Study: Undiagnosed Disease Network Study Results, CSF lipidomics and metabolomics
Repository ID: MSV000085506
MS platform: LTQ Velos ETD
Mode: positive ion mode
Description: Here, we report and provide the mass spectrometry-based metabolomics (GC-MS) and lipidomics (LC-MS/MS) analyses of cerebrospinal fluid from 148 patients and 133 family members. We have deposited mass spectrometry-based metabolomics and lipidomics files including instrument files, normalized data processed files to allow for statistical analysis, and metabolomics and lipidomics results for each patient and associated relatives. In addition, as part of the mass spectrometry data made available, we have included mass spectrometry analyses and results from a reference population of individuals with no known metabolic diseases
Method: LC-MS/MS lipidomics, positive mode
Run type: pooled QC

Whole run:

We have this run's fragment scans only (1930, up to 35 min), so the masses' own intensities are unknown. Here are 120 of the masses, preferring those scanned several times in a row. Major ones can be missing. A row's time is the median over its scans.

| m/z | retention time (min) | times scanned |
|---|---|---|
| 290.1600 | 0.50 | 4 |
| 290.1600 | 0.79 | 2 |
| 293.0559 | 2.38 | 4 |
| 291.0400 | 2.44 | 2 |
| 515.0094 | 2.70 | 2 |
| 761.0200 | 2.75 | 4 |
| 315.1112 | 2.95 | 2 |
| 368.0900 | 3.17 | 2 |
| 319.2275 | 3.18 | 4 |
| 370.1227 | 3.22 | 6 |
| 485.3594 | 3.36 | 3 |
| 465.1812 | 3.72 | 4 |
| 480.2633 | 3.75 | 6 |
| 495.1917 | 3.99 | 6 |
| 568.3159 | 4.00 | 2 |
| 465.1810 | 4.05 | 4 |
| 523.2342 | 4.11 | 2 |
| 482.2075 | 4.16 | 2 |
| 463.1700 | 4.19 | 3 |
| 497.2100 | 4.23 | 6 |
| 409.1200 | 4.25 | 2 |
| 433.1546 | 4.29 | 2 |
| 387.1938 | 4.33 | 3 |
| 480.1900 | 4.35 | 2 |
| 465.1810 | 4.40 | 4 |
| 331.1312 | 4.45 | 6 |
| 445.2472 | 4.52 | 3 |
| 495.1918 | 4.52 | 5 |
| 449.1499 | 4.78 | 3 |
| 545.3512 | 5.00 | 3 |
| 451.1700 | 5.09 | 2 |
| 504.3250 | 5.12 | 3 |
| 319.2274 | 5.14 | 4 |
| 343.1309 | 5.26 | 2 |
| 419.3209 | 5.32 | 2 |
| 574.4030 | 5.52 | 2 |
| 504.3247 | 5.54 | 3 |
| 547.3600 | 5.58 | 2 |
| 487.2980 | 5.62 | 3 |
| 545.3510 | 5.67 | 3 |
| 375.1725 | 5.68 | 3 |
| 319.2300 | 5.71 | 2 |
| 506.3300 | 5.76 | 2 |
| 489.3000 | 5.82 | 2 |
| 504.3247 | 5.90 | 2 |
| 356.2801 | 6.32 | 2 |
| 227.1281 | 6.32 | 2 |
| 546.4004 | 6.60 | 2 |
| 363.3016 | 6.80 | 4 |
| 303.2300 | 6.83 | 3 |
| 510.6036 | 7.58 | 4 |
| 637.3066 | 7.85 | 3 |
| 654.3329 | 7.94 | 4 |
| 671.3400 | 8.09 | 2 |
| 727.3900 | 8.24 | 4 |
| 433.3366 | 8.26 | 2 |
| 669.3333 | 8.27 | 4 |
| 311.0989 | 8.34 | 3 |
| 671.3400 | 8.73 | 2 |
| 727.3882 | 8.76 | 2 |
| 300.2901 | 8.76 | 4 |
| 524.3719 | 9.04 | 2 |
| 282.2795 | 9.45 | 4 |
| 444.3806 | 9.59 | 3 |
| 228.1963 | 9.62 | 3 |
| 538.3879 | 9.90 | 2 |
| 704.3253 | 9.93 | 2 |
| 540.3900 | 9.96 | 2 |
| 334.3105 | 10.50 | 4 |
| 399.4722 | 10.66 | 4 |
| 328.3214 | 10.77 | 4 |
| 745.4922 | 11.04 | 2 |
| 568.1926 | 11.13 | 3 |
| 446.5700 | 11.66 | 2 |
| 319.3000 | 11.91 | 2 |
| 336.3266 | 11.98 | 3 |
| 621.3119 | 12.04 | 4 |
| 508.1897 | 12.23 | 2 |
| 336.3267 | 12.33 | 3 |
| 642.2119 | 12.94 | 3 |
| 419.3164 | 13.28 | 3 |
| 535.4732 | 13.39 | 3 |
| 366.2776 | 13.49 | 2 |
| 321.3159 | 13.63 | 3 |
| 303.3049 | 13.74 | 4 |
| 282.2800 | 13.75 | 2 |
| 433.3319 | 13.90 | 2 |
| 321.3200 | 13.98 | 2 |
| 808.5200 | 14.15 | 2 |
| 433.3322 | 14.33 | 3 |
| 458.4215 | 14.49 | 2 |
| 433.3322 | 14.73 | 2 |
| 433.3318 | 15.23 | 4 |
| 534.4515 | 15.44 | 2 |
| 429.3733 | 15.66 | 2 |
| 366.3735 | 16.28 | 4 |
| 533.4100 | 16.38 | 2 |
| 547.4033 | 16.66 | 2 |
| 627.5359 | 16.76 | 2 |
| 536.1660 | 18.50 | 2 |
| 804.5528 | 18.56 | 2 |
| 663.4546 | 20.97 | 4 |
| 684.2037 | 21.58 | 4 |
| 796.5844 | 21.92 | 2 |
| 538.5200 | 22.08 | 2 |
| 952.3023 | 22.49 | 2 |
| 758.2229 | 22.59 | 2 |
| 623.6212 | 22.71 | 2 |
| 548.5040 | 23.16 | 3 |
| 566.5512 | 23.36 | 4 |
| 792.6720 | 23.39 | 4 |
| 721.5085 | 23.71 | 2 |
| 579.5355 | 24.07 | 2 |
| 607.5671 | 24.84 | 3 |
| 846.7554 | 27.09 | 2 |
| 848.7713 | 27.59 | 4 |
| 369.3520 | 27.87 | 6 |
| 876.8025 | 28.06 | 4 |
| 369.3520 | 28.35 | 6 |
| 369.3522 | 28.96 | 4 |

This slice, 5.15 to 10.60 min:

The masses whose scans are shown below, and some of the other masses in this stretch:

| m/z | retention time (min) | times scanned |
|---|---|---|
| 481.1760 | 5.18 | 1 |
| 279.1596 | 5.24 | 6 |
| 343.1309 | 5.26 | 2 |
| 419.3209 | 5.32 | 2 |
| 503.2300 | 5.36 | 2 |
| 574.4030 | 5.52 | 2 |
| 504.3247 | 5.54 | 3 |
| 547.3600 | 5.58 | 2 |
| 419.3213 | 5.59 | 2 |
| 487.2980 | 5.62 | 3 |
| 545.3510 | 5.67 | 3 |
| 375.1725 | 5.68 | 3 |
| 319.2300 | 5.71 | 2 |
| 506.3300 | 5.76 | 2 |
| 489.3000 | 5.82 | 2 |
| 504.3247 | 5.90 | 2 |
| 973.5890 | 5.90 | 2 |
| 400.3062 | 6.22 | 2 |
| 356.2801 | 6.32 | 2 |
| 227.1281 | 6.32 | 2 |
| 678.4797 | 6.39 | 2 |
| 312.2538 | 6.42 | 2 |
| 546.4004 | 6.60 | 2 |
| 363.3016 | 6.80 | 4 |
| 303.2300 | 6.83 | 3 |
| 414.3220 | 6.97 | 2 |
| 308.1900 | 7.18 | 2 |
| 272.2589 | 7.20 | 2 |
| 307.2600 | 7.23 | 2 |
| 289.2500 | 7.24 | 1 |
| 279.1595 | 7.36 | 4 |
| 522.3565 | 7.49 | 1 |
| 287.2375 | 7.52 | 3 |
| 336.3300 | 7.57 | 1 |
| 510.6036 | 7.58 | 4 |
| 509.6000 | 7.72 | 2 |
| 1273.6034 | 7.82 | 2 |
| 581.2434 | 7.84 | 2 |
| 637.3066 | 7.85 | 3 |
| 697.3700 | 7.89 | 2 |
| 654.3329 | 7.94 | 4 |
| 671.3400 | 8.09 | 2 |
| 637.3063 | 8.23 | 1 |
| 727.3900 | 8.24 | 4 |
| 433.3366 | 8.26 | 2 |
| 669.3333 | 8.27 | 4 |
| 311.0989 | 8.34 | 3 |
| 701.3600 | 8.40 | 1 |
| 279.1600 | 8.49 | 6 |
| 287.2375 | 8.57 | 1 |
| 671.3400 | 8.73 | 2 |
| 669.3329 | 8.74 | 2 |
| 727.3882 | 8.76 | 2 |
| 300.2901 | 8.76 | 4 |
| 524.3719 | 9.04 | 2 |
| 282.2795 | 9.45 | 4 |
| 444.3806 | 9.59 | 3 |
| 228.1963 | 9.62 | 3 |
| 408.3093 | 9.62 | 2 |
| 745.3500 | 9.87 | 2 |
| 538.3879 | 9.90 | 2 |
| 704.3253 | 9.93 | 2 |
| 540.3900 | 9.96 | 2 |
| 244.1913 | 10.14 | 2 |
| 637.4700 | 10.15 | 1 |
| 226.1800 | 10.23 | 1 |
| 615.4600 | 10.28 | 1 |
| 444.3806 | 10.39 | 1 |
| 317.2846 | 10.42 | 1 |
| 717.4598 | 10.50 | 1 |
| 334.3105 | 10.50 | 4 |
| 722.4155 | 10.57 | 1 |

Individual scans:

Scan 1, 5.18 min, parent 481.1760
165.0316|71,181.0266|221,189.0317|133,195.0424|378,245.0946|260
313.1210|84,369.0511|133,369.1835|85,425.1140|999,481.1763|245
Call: Mass differences fit C4H8 to 425.1140. Tentative formulas, best first: C20H35O9P2+, score 0.43; C25H31NaO6P+, score 0.21.

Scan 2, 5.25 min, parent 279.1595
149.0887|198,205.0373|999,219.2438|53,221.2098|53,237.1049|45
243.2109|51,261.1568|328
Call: Ion formula C16H23O4+; adduct and structure open. This scan alone may not settle the call. Some main peaks are unassigned, so the spectrum may be mixed.

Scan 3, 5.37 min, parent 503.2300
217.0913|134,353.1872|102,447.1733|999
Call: Ion formula probably C28H31N4O5+. This scan alone may not settle the call.

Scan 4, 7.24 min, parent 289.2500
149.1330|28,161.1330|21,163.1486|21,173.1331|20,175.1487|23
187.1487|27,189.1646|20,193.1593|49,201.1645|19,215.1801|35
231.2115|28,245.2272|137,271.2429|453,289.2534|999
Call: Ion formula probably C20H33O+.
Fragment ions: 289.2534 = C20H33O+ precursor; 271.2429 = C20H31+; 245.2272 = C18H29+; 231.2115 = C17H27+; 215.1801 = C16H23+; 201.1645 = C15H21+; 193.1593 = C13H21O+; 189.1646 = C14H21+; 187.1487 = C14H19+; 175.1487 = C13H19+; 173.1331 = C13H17+; 163.1486 = C12H19+; 161.1330 = C12H17+; 149.1330 = C11H17+

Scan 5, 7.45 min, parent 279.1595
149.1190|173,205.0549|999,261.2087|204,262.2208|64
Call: Ion formula C16H23O4+; adduct and structure open. This scan alone may not settle the call. Some main peaks are unassigned, so the spectrum may be mixed.

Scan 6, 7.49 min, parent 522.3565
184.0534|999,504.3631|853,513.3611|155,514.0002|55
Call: Ion formula probably C26H53NO7P+. Some main peaks are unassigned, so the spectrum may be mixed.

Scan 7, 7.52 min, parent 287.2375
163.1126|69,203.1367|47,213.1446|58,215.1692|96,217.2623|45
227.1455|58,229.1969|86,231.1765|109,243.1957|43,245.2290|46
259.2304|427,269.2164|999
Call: Ion formula C20H31O+; adduct and structure open. This ion alone may not settle the call. Some main peaks are unassigned, so the spectrum may be mixed.

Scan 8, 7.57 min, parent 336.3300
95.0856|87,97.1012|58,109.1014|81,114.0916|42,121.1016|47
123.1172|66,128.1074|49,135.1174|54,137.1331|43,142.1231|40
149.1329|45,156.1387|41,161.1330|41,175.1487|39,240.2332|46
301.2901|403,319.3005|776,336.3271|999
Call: Small ions: 135.1174 C10H15+, 128.1074 C7H14NO+, 123.1172 C9H15+, 121.1016 C9H13+, 114.0916 C6H12NO+, 109.1014 C8H13+, 97.1012 C7H13+, 95.0856 C7H11+.

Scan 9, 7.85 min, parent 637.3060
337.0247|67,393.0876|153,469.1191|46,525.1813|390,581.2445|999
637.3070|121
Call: Ion formula probably C33H51O8P2+. This ion alone may not settle the call.
Fragment ions: 637.3070 = C33H51O8P2+ precursor; 581.2445 = C29H43O8P2+; 525.1813 = C25H35O8P2+; 469.1191 = C21H27O8P2+; 393.0876 = C15H23O8P2+; 337.0247 = C11H15O8P2+

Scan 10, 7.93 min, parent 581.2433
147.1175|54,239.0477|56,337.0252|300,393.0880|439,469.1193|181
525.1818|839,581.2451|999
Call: Mass differences fit C4H8 to 525.1818. Small ions: 147.1175 C11H15+. Tentative formulas, best first: C29H43O8P2+, score 0.22.

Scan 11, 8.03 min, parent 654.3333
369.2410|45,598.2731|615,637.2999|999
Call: Ion formula probably C33H54NO8P2+. This scan alone may not settle the call.

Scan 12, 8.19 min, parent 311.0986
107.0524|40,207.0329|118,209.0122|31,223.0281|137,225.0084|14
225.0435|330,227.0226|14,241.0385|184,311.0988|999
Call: Reads as siloxane background ion.

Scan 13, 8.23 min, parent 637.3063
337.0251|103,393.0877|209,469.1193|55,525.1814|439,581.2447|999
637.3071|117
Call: Mass differences fit C4H8 to 581.2447. Tentative formulas, best first: C29H49O15+, score 0.53. If right, neutral C29H48O15, [M+H]+. If C29H49O15+: assigned ions: 581.2447 C25H41O15+, 525.1814 C21H33O15+, 469.1193 C17H25O15+, 393.0877 C11H21O15+.

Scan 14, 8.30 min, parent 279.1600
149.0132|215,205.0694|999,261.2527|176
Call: Ion formula C16H23O4+; adduct and structure open. This scan alone may not settle the call. Some main peaks are unassigned, so the spectrum may be mixed.

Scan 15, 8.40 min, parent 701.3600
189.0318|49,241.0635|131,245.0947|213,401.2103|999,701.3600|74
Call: Ion formula probably C35H59O10P2+.
Fragment ions: 701.3600 = C35H59O10P2+ precursor; 401.2103 = C20H34O6P+; 245.0947 = C11H18O4P+; 241.0635 = C11H14O4P+; 189.0318 = C7H10O4P+

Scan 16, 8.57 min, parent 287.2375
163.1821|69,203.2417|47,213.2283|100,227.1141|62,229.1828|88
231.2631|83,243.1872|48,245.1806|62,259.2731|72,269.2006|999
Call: Ion formula probably C20H31O+. This scan alone may not settle the call.

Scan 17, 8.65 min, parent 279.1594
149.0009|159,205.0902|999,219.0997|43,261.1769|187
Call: Ion formula probably C16H23O4+. Some main peaks are unassigned, so the spectrum may be mixed.

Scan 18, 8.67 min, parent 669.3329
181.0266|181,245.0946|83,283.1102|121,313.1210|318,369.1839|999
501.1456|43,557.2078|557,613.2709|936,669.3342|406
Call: Mass differences fit C4H8 to 613.2709. Tentative formulas, best first: C34H55O9P2+, score 0.21.

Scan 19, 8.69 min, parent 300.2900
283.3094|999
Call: Ion formula C18H38NO2+; adduct and structure open. Some main peaks are unassigned, so the spectrum may be mixed.

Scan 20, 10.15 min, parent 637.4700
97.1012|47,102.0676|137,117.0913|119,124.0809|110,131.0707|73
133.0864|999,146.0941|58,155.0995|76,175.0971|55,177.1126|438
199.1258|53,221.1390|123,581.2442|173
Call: Small ions: 133.0864 C6H13O3+, 131.0707 C6H11O3+, 117.0913 C6H13O2+. Often a marker: 133.0864 (polyethylene glycol unit); isomers are possible.

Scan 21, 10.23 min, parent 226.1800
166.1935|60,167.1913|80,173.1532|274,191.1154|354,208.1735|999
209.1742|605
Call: Ion formula probably C13H24NO2+. This scan alone may not settle the call. Some main peaks are unassigned, so the spectrum may be mixed.

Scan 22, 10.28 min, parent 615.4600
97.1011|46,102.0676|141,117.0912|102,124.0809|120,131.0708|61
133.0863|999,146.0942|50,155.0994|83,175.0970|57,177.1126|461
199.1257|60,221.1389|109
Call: Small ions: 133.0863 C6H13O3+, 131.0708 C6H11O3+, 117.0912 C6H13O2+. Often a marker: 133.0863 (polyethylene glycol unit); isomers are possible. Tentative formulas, best first: C36H64NaO6+, score 0.09.

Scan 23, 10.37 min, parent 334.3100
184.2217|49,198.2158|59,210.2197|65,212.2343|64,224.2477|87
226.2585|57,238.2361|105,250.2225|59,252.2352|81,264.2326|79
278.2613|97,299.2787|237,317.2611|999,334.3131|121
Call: Ion formula probably C22H40NO+. This scan alone may not settle the call. Some main peaks are unassigned, so the spectrum may be mixed.

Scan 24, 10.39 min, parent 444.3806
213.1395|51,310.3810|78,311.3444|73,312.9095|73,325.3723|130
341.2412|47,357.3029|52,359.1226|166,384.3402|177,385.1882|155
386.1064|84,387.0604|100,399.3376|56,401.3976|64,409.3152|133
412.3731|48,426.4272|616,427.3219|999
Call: Reads as siloxane background ion. This scan alone may not settle the call.

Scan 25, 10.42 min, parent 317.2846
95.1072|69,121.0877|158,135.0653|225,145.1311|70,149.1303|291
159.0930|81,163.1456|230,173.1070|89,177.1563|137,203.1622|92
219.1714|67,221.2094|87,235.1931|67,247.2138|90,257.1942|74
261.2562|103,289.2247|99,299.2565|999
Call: Ion formula probably C22H37O+. This scan alone may not settle the call. Some main peaks are unassigned, so the spectrum may be mixed.

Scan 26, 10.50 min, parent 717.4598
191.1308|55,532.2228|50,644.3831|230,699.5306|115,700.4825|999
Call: Ion formula probably C42H61N4O6+. This scan alone may not settle the call. Some main peaks are unassigned, so the spectrum may be mixed.

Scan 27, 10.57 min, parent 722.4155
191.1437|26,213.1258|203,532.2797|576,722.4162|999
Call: Tentatively Antioxidant TH-1790, Cc1cc(C(C)(C)C)c(O)c(C)c1Cn1c(=O)n(Cc2c(C)cc(C(C)(C)C)c(O)c2C)c(=O)n(Cc2c(C)cc(C(C)(C)C)c(O)c2C)c1=O (C42H57N3O6, [M+Na]+). Likely class: Benzene and substituted derivatives.
Fragment ions: 722.4162 = C42H57N3NaO6+ precursor; 532.2797 = C29H39N3NaO5+; 213.1258 = C13H18NaO+; 191.1437 = C13H19O+
Ranked candidates for C42H57N3O6 [M+Na]+: 0.57 Antioxidant TH-1790, Cc1cc(C(C)(C)C)c(O)c(C)c1Cn1c(=O)n(Cc2c(C)cc(C(C)(C)C)c(O)c2C)c(=O)n(Cc2c(C)cc(C(C)(C)C)c(O)c2C)c1=O; 0.04 CCc1cc(Cn2c(=O)n(Cc3cc(CC)c(O)c(C(C)(C)C)c3)c(=O)n(Cc3cc(CC)c(O)c(C(C)(C)C)c3)c2=O)cc(C(C)(C)C)c1O; 0.04 CC(C)c1cc(Cn2c(=O)n(Cc3cc(C(C)C)c(O)c(C(C)C)c3)c(=O)n(Cc3cc(C(C)C)c(O)c(C(C)C)c3)c2=O)cc(C(C)C)c1O; 0.35 none of these

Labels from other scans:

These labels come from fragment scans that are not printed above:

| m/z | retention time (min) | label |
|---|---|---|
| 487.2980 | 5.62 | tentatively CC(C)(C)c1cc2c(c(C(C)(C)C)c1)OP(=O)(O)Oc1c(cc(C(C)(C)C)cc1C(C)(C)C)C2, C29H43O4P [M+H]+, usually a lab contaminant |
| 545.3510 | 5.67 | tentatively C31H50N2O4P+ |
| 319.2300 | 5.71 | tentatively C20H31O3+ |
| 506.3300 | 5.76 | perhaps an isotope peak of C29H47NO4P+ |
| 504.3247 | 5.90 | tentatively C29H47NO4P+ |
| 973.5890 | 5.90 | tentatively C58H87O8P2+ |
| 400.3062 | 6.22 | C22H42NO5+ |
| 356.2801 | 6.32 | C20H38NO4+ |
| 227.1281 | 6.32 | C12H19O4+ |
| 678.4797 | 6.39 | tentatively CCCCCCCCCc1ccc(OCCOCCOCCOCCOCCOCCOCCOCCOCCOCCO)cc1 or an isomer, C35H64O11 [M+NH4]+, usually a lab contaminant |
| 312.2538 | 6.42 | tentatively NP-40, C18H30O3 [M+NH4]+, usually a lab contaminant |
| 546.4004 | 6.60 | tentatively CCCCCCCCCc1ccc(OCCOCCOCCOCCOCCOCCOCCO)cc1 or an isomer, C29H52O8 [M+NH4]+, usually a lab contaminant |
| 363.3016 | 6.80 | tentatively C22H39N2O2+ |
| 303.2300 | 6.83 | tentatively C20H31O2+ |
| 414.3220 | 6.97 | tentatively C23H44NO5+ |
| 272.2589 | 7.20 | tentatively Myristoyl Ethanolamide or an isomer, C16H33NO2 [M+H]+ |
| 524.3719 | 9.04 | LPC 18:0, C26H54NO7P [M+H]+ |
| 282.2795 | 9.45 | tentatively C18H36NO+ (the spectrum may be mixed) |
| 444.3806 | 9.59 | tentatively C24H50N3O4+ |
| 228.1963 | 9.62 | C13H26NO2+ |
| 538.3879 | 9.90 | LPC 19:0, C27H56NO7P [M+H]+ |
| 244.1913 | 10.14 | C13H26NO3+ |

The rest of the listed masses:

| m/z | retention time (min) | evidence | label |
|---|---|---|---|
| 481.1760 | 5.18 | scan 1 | not assigned |
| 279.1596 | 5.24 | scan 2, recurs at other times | probably C16H23O4+ (the spectrum may be mixed) (perhaps background, or a peak's tail) |
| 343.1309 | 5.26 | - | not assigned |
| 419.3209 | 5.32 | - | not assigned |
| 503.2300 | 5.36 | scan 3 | tentatively C28H31N4O5+ |
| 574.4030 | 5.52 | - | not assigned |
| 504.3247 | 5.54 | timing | probably [M+NH4]+ of the molecule that gives 487.2980 (C29H43O4P), usually a lab contaminant |
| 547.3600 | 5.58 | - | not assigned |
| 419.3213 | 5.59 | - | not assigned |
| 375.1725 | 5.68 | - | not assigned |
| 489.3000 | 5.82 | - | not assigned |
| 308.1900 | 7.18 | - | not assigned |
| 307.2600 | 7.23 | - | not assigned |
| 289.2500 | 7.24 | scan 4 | tentatively C20H33O+ |
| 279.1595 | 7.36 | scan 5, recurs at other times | probably C16H23O4+ (the spectrum may be mixed) (perhaps background, or a peak's tail) |
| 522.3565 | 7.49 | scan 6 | tentatively C26H53NO7P+ (the spectrum may be mixed) |
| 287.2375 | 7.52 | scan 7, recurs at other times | probably C20H31O+ (the spectrum may be mixed) (perhaps background, or a peak's tail) |
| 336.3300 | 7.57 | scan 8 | not assigned |
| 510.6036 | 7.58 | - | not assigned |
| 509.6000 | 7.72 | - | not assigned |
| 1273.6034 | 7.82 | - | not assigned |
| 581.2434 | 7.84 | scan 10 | not assigned |
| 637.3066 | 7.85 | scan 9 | tentatively C33H51O8P2+ |
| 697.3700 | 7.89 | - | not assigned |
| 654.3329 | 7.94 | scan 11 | tentatively C33H54NO8P2+ |
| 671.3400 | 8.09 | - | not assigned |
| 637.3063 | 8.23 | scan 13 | not assigned |
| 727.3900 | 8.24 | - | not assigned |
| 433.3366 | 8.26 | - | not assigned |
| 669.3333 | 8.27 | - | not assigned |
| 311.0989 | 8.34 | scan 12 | probably a siloxane background ion |
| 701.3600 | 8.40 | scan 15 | tentatively C35H59O10P2+ |
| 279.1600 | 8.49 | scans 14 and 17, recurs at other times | probably C16H23O4+ (the spectrum may be mixed) (perhaps background, or a peak's tail) |
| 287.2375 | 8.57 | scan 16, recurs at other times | tentatively C20H31O+ (perhaps background, or a peak's tail) |
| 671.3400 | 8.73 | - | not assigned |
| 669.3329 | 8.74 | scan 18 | not assigned |
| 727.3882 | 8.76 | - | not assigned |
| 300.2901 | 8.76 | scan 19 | probably C18H38NO2+ (the spectrum may be mixed) |
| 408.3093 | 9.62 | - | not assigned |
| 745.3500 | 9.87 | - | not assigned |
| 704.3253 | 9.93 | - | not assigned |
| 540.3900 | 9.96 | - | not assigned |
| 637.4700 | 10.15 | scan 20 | not assigned |
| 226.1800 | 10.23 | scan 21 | tentatively C13H24NO2+ (the spectrum may be mixed) |
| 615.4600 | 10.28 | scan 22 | not assigned |
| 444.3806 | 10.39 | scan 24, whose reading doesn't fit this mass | not assigned |
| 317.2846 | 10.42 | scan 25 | tentatively C22H37O+ (the spectrum may be mixed) |
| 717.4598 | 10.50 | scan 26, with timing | probably [M+NH4]+ of the molecule that gives 722.4155 (tentatively Antioxidant TH-1790), usually a lab contaminant |
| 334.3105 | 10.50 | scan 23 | tentatively C22H40NO+ (the spectrum may be mixed) |
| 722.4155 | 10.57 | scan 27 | tentatively Antioxidant TH-1790, C42H57N3O6 [M+Na]+, usually a lab contaminant |

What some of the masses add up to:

- At 5.62 min, 2 masses probably come from one molecule, tentatively CC(C)(C)c1cc2c(c(C(C)(C)C)c1)OP(=O)(O)Oc1c(cc(C(C)(C)C)cc1C(C)(C)C)C2 (C29H43O4P), usually a lab contaminant: 487.2980 [M+H]+ and 504.3247 [M+NH4]+.
- At 10.57 min, 2 masses probably come from one molecule, tentatively Antioxidant TH-1790 (C42H57N3O6), usually a lab contaminant: 722.4155 [M+Na]+ and 717.4598 [M+NH4]+.